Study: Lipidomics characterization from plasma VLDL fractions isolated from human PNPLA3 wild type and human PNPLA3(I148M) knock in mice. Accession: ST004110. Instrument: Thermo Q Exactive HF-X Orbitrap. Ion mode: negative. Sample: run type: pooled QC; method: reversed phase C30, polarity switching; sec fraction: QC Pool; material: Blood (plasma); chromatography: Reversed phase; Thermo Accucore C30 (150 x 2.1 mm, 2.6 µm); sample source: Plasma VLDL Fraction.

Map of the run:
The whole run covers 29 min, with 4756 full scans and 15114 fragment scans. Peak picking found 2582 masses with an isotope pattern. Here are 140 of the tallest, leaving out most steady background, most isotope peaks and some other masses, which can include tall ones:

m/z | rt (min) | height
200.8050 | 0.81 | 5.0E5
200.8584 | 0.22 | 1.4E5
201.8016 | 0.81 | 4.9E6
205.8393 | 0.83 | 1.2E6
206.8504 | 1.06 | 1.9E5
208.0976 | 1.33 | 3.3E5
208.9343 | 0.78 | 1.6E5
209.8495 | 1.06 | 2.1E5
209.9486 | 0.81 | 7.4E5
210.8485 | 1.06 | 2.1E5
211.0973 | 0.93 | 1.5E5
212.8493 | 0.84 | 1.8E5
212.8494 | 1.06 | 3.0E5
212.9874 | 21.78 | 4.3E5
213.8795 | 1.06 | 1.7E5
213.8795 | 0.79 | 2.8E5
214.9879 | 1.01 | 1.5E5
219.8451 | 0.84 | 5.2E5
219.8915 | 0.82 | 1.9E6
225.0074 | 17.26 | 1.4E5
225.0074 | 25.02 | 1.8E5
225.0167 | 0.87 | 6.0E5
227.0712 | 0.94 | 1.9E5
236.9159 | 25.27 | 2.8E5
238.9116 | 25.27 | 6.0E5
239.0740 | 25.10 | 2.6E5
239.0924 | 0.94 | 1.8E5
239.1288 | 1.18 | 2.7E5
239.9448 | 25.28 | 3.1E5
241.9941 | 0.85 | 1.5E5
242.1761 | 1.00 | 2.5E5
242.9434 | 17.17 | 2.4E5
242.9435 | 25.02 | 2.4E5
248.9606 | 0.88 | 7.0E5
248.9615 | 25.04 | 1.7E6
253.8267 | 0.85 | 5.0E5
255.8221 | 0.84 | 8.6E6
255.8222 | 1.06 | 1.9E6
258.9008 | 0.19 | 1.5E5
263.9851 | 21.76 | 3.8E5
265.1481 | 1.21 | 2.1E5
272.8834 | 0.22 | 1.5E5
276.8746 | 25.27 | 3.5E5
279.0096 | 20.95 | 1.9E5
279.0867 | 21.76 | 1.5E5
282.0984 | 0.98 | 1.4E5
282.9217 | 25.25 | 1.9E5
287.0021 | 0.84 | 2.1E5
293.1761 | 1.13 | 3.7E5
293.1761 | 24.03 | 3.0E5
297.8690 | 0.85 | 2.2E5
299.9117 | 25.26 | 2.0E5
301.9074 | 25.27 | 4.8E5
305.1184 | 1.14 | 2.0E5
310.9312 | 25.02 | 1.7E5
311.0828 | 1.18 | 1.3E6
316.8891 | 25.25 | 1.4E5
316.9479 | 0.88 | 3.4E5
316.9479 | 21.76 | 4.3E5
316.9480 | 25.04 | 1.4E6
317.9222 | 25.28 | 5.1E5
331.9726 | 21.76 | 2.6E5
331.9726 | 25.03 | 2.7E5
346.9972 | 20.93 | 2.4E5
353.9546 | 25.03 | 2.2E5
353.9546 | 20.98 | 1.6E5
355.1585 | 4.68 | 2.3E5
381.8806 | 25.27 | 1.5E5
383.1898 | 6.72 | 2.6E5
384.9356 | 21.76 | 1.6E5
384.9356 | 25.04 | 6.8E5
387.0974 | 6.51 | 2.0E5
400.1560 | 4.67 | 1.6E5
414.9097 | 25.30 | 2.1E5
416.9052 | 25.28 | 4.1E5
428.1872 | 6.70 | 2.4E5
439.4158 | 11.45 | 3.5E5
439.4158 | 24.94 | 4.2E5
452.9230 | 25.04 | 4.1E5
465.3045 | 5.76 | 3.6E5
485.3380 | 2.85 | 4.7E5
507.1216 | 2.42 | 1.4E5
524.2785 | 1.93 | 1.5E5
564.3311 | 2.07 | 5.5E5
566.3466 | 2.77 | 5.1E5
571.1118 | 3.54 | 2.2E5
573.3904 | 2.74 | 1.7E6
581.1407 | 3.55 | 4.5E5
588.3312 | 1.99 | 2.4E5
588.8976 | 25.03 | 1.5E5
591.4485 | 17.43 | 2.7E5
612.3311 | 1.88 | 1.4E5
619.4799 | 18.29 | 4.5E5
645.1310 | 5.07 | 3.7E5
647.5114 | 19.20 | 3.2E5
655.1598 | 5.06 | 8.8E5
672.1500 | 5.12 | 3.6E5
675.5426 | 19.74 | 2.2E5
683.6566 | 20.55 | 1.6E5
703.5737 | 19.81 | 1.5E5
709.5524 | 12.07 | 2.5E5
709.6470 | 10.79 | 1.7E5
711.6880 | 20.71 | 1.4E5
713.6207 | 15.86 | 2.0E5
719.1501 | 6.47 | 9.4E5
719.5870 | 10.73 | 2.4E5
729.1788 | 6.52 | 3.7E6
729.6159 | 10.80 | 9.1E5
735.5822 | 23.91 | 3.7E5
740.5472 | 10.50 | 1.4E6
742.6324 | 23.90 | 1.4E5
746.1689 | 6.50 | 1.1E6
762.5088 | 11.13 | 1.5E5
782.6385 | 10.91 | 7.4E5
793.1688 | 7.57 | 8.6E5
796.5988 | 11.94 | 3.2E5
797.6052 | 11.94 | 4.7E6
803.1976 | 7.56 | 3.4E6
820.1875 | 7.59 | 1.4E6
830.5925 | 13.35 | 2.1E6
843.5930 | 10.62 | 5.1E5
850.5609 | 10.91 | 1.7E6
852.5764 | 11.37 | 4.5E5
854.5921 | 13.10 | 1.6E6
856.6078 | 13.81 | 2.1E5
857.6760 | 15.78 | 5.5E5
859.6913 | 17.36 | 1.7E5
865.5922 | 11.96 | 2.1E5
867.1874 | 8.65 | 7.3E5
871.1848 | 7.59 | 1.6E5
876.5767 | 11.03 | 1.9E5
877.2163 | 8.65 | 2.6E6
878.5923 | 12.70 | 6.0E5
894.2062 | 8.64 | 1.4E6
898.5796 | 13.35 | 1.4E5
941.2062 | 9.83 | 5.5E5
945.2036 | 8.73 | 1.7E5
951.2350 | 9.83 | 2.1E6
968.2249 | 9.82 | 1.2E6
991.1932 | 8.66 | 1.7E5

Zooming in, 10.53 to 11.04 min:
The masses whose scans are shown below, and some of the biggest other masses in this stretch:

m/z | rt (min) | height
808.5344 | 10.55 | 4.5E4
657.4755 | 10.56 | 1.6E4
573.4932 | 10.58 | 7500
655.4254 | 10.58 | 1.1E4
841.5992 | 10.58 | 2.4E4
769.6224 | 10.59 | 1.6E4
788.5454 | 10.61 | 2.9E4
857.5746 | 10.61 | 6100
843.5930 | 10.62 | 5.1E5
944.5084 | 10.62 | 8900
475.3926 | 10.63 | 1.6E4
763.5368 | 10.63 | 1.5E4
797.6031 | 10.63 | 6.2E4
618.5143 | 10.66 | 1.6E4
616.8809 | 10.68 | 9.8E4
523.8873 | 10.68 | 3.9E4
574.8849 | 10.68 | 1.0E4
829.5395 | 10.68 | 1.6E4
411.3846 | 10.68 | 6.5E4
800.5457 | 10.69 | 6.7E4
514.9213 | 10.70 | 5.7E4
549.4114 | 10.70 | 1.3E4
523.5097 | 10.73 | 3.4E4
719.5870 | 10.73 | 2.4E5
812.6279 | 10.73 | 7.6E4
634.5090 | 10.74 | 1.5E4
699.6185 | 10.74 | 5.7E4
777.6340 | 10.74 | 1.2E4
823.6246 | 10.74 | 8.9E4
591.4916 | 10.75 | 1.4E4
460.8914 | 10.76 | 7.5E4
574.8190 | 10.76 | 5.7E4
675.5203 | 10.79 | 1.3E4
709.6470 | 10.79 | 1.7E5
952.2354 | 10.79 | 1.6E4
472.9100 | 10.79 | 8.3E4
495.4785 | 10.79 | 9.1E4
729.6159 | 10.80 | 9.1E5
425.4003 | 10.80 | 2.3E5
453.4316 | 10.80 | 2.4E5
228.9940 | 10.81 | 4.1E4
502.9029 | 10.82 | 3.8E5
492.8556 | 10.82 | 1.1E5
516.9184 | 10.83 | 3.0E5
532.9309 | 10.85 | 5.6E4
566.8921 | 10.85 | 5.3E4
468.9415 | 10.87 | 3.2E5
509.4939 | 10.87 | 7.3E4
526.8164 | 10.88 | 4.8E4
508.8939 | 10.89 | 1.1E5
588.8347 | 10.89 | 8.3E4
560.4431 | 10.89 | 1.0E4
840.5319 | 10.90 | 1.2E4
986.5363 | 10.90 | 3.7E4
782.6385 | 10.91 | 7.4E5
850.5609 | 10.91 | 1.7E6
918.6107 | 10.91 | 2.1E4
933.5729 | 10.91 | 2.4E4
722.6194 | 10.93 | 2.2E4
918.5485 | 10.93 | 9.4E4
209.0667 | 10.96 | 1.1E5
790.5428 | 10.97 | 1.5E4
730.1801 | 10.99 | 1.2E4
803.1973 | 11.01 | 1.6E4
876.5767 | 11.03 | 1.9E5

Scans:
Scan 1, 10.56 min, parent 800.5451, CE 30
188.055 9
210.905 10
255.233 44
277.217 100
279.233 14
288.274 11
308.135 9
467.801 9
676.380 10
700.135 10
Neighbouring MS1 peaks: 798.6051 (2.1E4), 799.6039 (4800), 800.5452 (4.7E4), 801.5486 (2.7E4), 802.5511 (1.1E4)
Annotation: Ion C43H79NO10P-, likely [M+HCOO]- of C42H78NO8P; structure open. Likely class: Glycerophospholipids.
Fragment ions:
  255.233 = C16H31O2-
  277.217 = C18H29O2-
  279.233 = C18H31O2-

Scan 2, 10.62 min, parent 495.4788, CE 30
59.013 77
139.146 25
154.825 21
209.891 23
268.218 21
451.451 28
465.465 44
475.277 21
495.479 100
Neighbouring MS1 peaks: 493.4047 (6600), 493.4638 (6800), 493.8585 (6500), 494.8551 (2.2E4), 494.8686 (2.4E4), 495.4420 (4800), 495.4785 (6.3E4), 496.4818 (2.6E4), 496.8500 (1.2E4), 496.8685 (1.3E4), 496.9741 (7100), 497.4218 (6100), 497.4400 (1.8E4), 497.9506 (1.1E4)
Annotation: Ion formula C32H63O3-; adduct and structure open.

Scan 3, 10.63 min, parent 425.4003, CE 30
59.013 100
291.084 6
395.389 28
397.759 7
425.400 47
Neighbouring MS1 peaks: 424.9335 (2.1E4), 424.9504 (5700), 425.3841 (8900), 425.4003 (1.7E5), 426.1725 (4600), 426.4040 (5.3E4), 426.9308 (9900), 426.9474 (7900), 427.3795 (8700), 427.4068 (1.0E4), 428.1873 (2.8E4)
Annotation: Ion formula C27H53O3-; adduct and structure open.

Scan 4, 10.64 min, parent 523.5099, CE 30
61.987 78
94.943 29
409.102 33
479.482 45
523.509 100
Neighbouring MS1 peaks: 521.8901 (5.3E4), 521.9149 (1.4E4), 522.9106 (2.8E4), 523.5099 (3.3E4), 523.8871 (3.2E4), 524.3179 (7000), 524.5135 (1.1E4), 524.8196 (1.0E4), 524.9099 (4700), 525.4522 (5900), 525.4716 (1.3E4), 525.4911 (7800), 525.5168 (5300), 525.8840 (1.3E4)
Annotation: Best ion formula, uncertain: C34H67O3-.

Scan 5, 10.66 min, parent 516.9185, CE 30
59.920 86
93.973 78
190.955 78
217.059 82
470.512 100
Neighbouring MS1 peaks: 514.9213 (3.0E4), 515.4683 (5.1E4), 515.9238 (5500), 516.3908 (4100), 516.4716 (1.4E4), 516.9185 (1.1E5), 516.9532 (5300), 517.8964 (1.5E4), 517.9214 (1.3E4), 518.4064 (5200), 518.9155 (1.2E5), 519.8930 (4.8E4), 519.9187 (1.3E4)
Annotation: Likely inorganic or metal-containing ion.

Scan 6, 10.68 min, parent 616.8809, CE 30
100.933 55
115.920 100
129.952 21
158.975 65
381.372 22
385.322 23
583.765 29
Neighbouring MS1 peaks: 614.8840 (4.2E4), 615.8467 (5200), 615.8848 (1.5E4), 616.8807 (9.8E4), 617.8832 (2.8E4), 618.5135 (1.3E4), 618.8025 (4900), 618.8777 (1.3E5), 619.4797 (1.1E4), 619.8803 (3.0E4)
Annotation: Likely inorganic or metal-containing ion.

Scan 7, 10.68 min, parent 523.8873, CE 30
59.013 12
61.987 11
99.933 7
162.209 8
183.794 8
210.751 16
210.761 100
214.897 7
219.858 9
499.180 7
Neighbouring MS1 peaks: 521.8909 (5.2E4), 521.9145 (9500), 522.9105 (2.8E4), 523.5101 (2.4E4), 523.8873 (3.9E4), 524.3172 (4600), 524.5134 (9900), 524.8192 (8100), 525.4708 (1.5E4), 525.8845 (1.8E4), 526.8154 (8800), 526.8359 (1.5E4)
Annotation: Likely inorganic or metal-containing ion.

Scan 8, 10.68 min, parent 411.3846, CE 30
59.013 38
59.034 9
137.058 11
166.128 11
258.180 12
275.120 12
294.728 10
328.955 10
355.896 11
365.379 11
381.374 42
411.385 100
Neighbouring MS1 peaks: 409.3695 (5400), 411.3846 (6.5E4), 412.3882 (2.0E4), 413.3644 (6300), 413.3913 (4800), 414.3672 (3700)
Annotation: Best ion formula, uncertain: C26H51O3-.

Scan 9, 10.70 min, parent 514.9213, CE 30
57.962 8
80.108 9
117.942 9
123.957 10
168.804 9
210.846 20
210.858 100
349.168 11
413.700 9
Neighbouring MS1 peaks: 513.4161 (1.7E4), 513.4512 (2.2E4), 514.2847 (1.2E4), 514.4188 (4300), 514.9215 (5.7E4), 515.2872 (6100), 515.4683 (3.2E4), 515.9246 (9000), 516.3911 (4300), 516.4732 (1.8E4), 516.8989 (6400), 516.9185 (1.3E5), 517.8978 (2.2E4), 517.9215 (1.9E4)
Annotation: Likely inorganic or metal-containing ion.

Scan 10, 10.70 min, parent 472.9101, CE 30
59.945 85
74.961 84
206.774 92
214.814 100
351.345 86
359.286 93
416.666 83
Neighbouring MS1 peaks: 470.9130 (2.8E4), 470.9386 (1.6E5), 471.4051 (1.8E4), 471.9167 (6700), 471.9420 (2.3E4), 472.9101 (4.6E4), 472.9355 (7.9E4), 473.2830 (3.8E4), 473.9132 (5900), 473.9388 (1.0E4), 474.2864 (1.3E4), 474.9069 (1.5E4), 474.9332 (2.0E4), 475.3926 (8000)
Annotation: Likely inorganic or metal-containing ion. The spectrum may be mixed.

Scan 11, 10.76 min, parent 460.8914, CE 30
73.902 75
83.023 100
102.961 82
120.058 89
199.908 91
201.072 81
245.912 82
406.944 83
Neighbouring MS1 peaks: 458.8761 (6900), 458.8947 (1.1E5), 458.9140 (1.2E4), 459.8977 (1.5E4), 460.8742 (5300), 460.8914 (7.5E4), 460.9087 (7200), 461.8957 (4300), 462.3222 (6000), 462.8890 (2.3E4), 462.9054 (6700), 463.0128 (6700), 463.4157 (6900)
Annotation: Likely inorganic or metal-containing ion.

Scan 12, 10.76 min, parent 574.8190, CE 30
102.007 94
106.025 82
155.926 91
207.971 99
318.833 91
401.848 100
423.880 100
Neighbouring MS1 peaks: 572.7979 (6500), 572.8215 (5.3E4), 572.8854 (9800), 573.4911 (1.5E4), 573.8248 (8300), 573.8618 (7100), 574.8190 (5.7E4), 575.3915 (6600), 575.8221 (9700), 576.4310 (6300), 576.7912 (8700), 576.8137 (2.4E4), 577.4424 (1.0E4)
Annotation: Likely inorganic or metal-containing ion.

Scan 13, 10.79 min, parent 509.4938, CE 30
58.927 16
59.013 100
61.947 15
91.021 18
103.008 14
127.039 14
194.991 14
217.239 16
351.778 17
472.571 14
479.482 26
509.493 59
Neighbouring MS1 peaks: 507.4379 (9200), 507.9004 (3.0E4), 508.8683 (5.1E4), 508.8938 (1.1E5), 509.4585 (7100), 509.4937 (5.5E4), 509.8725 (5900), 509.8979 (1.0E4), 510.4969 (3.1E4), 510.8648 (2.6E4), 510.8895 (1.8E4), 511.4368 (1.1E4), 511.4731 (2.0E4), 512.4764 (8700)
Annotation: Mass differences fit CH2O to 479.482.

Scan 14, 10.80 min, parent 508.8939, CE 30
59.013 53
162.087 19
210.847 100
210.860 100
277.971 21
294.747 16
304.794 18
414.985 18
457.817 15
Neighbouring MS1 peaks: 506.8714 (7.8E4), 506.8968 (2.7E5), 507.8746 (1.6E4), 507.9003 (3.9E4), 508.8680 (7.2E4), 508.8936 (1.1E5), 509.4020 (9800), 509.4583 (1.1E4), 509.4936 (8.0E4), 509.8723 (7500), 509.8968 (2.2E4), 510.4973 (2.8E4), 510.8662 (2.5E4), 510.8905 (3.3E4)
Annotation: Likely inorganic or metal-containing ion.

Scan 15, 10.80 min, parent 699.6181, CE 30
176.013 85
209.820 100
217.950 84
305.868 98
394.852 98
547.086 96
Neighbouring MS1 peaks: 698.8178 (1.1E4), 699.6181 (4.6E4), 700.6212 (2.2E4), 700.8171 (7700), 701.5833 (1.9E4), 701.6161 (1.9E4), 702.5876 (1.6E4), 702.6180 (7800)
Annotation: Likely inorganic or metal-containing ion.

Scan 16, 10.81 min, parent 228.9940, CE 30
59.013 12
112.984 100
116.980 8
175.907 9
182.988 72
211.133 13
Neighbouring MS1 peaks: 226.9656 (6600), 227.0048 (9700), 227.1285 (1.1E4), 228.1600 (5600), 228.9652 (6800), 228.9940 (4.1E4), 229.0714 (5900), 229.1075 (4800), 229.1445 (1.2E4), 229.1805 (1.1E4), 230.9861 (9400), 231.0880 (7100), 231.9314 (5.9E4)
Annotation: Ion formula C4H3F6O4-; adduct and structure open. Likely class: Organooxygen compounds. This scan alone may not settle the call.
Fragment ions:
  59.013 = C2H3O2-
  112.984 = C2F3O2-
  116.980 = CF3O3-
  182.988 = C3HF6O2-

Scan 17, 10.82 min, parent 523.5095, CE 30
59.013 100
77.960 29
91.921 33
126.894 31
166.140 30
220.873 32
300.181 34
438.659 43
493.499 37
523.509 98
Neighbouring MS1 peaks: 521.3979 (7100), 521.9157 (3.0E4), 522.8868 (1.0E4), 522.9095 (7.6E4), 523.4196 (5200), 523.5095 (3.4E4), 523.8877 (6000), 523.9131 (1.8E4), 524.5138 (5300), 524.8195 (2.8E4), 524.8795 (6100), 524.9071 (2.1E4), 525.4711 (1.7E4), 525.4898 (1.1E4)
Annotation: Likely inorganic or metal-containing ion.

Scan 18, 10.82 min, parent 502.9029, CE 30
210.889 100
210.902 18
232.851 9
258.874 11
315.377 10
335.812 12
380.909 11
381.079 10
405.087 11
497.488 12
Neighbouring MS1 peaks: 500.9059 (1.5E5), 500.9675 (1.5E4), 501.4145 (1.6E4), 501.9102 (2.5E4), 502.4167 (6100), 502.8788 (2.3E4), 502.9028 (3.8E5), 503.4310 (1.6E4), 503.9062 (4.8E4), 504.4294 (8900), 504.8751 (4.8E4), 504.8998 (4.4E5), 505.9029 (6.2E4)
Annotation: Likely inorganic or metal-containing ion.

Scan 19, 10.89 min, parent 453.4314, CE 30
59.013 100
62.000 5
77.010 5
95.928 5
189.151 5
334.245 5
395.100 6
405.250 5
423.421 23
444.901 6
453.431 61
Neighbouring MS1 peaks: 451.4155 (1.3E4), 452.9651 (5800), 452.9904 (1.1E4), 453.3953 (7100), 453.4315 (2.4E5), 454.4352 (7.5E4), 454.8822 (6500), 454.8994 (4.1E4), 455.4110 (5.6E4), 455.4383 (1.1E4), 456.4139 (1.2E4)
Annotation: Best ion formula, uncertain: C29H57O3-.

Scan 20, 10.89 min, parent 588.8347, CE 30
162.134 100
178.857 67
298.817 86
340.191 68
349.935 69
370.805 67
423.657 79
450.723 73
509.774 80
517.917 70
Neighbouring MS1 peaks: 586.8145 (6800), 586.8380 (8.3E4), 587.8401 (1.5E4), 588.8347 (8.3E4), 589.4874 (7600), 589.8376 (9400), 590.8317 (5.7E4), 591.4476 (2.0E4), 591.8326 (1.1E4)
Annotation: Likely inorganic or metal-containing ion.

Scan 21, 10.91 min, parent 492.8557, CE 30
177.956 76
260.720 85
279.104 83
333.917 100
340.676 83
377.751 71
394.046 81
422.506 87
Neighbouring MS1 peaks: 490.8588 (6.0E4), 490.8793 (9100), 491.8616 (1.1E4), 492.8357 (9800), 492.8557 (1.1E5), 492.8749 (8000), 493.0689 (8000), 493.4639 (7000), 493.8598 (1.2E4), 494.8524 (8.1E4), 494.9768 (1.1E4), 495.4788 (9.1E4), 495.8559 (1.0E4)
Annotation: Likely inorganic or metal-containing ion.

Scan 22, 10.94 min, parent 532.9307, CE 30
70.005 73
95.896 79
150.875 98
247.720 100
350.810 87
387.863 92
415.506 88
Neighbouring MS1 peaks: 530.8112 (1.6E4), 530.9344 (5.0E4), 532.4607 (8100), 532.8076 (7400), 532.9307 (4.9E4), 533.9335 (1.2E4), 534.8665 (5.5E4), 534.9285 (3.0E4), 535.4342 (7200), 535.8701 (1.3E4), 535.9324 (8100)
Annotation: Likely inorganic or metal-containing ion.

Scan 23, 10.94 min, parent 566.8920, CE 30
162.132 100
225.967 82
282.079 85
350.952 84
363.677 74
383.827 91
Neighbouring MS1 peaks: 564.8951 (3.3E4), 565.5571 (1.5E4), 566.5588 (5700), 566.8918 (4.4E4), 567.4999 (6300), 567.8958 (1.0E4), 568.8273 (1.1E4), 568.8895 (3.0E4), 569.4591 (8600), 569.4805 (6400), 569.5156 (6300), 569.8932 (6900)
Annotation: Likely inorganic or metal-containing ion.

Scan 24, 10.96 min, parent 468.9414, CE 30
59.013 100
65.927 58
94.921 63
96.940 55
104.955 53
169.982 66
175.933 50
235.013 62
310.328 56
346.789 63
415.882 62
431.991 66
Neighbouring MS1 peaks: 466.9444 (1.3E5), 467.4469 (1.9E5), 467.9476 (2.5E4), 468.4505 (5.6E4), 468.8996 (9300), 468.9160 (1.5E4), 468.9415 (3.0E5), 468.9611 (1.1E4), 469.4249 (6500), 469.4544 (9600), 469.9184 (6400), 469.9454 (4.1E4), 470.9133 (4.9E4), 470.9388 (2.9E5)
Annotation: Likely inorganic or metal-containing ion.

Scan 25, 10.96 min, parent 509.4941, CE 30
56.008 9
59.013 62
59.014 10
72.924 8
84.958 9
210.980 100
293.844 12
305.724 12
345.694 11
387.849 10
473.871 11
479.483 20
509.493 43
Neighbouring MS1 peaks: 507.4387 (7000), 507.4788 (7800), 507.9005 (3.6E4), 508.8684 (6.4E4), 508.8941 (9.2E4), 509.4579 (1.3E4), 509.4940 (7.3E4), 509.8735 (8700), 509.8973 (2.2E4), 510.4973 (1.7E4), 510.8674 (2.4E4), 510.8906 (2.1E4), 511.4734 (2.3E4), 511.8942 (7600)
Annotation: Ion formula C33H65O3-; adduct and structure open. This scan alone may not settle the call. Some main peaks are unassigned, so the spectrum may be mixed.

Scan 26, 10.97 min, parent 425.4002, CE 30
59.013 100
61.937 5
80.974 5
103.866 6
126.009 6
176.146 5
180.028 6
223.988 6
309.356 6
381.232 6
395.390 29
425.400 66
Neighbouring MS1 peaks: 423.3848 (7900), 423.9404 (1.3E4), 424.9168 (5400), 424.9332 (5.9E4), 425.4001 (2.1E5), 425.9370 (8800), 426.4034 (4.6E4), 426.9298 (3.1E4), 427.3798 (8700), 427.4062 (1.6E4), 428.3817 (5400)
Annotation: Best ion formula, uncertain: C27H53O3-.
Fragment ions:
  59.013 = C2H3O2-
  425.400 = C27H53O3- precursor

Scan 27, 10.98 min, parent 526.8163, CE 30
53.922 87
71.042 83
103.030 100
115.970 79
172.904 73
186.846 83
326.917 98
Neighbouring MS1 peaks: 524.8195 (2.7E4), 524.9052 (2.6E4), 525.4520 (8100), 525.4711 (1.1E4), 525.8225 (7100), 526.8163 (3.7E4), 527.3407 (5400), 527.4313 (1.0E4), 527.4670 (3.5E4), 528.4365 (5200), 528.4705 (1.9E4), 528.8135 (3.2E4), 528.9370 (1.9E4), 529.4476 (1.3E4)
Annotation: Likely inorganic or metal-containing ion.

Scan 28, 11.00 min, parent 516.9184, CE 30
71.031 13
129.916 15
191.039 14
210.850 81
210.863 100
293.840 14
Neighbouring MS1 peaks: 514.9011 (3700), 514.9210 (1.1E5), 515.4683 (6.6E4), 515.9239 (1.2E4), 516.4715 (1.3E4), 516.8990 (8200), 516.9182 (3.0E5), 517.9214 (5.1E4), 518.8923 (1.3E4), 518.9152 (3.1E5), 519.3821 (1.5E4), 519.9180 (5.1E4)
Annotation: Likely inorganic or metal-containing ion.

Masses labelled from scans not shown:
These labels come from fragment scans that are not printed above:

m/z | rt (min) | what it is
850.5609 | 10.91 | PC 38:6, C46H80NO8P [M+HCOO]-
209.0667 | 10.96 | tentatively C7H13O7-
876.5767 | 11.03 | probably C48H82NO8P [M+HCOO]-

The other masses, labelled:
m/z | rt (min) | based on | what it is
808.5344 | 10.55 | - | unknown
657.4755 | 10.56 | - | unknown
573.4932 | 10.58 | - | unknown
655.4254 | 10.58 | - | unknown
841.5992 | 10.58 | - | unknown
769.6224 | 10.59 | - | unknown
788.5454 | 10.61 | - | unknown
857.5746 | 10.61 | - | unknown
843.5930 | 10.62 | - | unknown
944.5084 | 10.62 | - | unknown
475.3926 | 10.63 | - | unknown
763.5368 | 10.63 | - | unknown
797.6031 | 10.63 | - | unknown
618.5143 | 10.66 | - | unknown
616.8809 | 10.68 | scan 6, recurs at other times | probably an inorganic or metal-containing ion (perhaps background, or a peak's tail)
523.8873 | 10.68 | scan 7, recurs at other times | probably an inorganic or metal-containing ion (perhaps background, or a peak's tail)
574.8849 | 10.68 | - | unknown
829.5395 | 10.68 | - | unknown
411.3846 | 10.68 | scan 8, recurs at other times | tentatively C26H51O3- (perhaps background, or a peak's tail)
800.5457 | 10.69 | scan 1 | probably C42H78NO8P [M+HCOO]-
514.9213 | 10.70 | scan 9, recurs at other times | probably an inorganic or metal-containing ion (perhaps background, or a peak's tail)
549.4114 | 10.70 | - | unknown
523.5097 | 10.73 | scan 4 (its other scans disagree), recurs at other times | tentatively C34H67O3- (perhaps background, or a peak's tail)
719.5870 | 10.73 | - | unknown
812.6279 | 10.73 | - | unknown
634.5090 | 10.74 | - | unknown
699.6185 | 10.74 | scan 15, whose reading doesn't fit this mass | unknown
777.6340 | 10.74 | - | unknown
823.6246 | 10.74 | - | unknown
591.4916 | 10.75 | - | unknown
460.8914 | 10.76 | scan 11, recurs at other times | probably an inorganic or metal-containing ion (perhaps background, or a peak's tail)
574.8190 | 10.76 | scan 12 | probably an inorganic or metal-containing ion
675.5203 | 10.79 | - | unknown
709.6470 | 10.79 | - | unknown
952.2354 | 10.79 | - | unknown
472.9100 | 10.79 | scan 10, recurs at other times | probably an inorganic or metal-containing ion (perhaps background, or a peak's tail)
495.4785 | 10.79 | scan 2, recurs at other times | probably C32H63O3- (perhaps background, or a peak's tail)
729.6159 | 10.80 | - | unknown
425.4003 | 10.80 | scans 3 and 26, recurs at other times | probably C27H53O3- (perhaps background, or a peak's tail)
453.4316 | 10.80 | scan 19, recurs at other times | tentatively C29H57O3- (perhaps background, or a peak's tail)
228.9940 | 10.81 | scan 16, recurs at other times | probably C4H3F6O4- (perhaps background, or a peak's tail)
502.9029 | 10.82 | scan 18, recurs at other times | probably an inorganic or metal-containing ion (perhaps background, or a peak's tail)
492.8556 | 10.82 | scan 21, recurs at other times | probably an inorganic or metal-containing ion (perhaps background, or a peak's tail)
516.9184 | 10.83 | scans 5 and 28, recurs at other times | probably an inorganic or metal-containing ion (perhaps background, or a peak's tail)
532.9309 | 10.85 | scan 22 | probably an inorganic or metal-containing ion
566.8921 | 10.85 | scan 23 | probably an inorganic or metal-containing ion
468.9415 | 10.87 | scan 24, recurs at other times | probably an inorganic or metal-containing ion (perhaps background, or a peak's tail)
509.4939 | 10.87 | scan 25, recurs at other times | probably C33H65O3- (the spectrum may be mixed) (perhaps background, or a peak's tail)
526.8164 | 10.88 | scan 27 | probably an inorganic or metal-containing ion
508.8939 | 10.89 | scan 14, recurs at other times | probably an inorganic or metal-containing ion (perhaps background, or a peak's tail)
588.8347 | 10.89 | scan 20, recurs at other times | probably an inorganic or metal-containing ion (perhaps background, or a peak's tail)
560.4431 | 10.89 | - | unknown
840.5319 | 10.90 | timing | probably [M+Cl]- of the molecule that gives 850.5609 (PC 38:6)
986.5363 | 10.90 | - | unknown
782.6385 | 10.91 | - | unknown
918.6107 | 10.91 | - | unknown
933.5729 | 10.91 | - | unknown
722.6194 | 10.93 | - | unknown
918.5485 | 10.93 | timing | probably [M+HCOO+HCOONa]- of the molecule that gives 850.5609 (PC 38:6)
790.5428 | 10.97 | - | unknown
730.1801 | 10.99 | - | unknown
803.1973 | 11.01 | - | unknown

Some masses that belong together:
- At 10.91 min, 3 masses probably come from one molecule, PC 38:6 (C46H80NO8P): 850.5609 [M+HCOO]-, 840.5319 [M+Cl]- and 918.5485 [M+HCOO+HCOONa]-.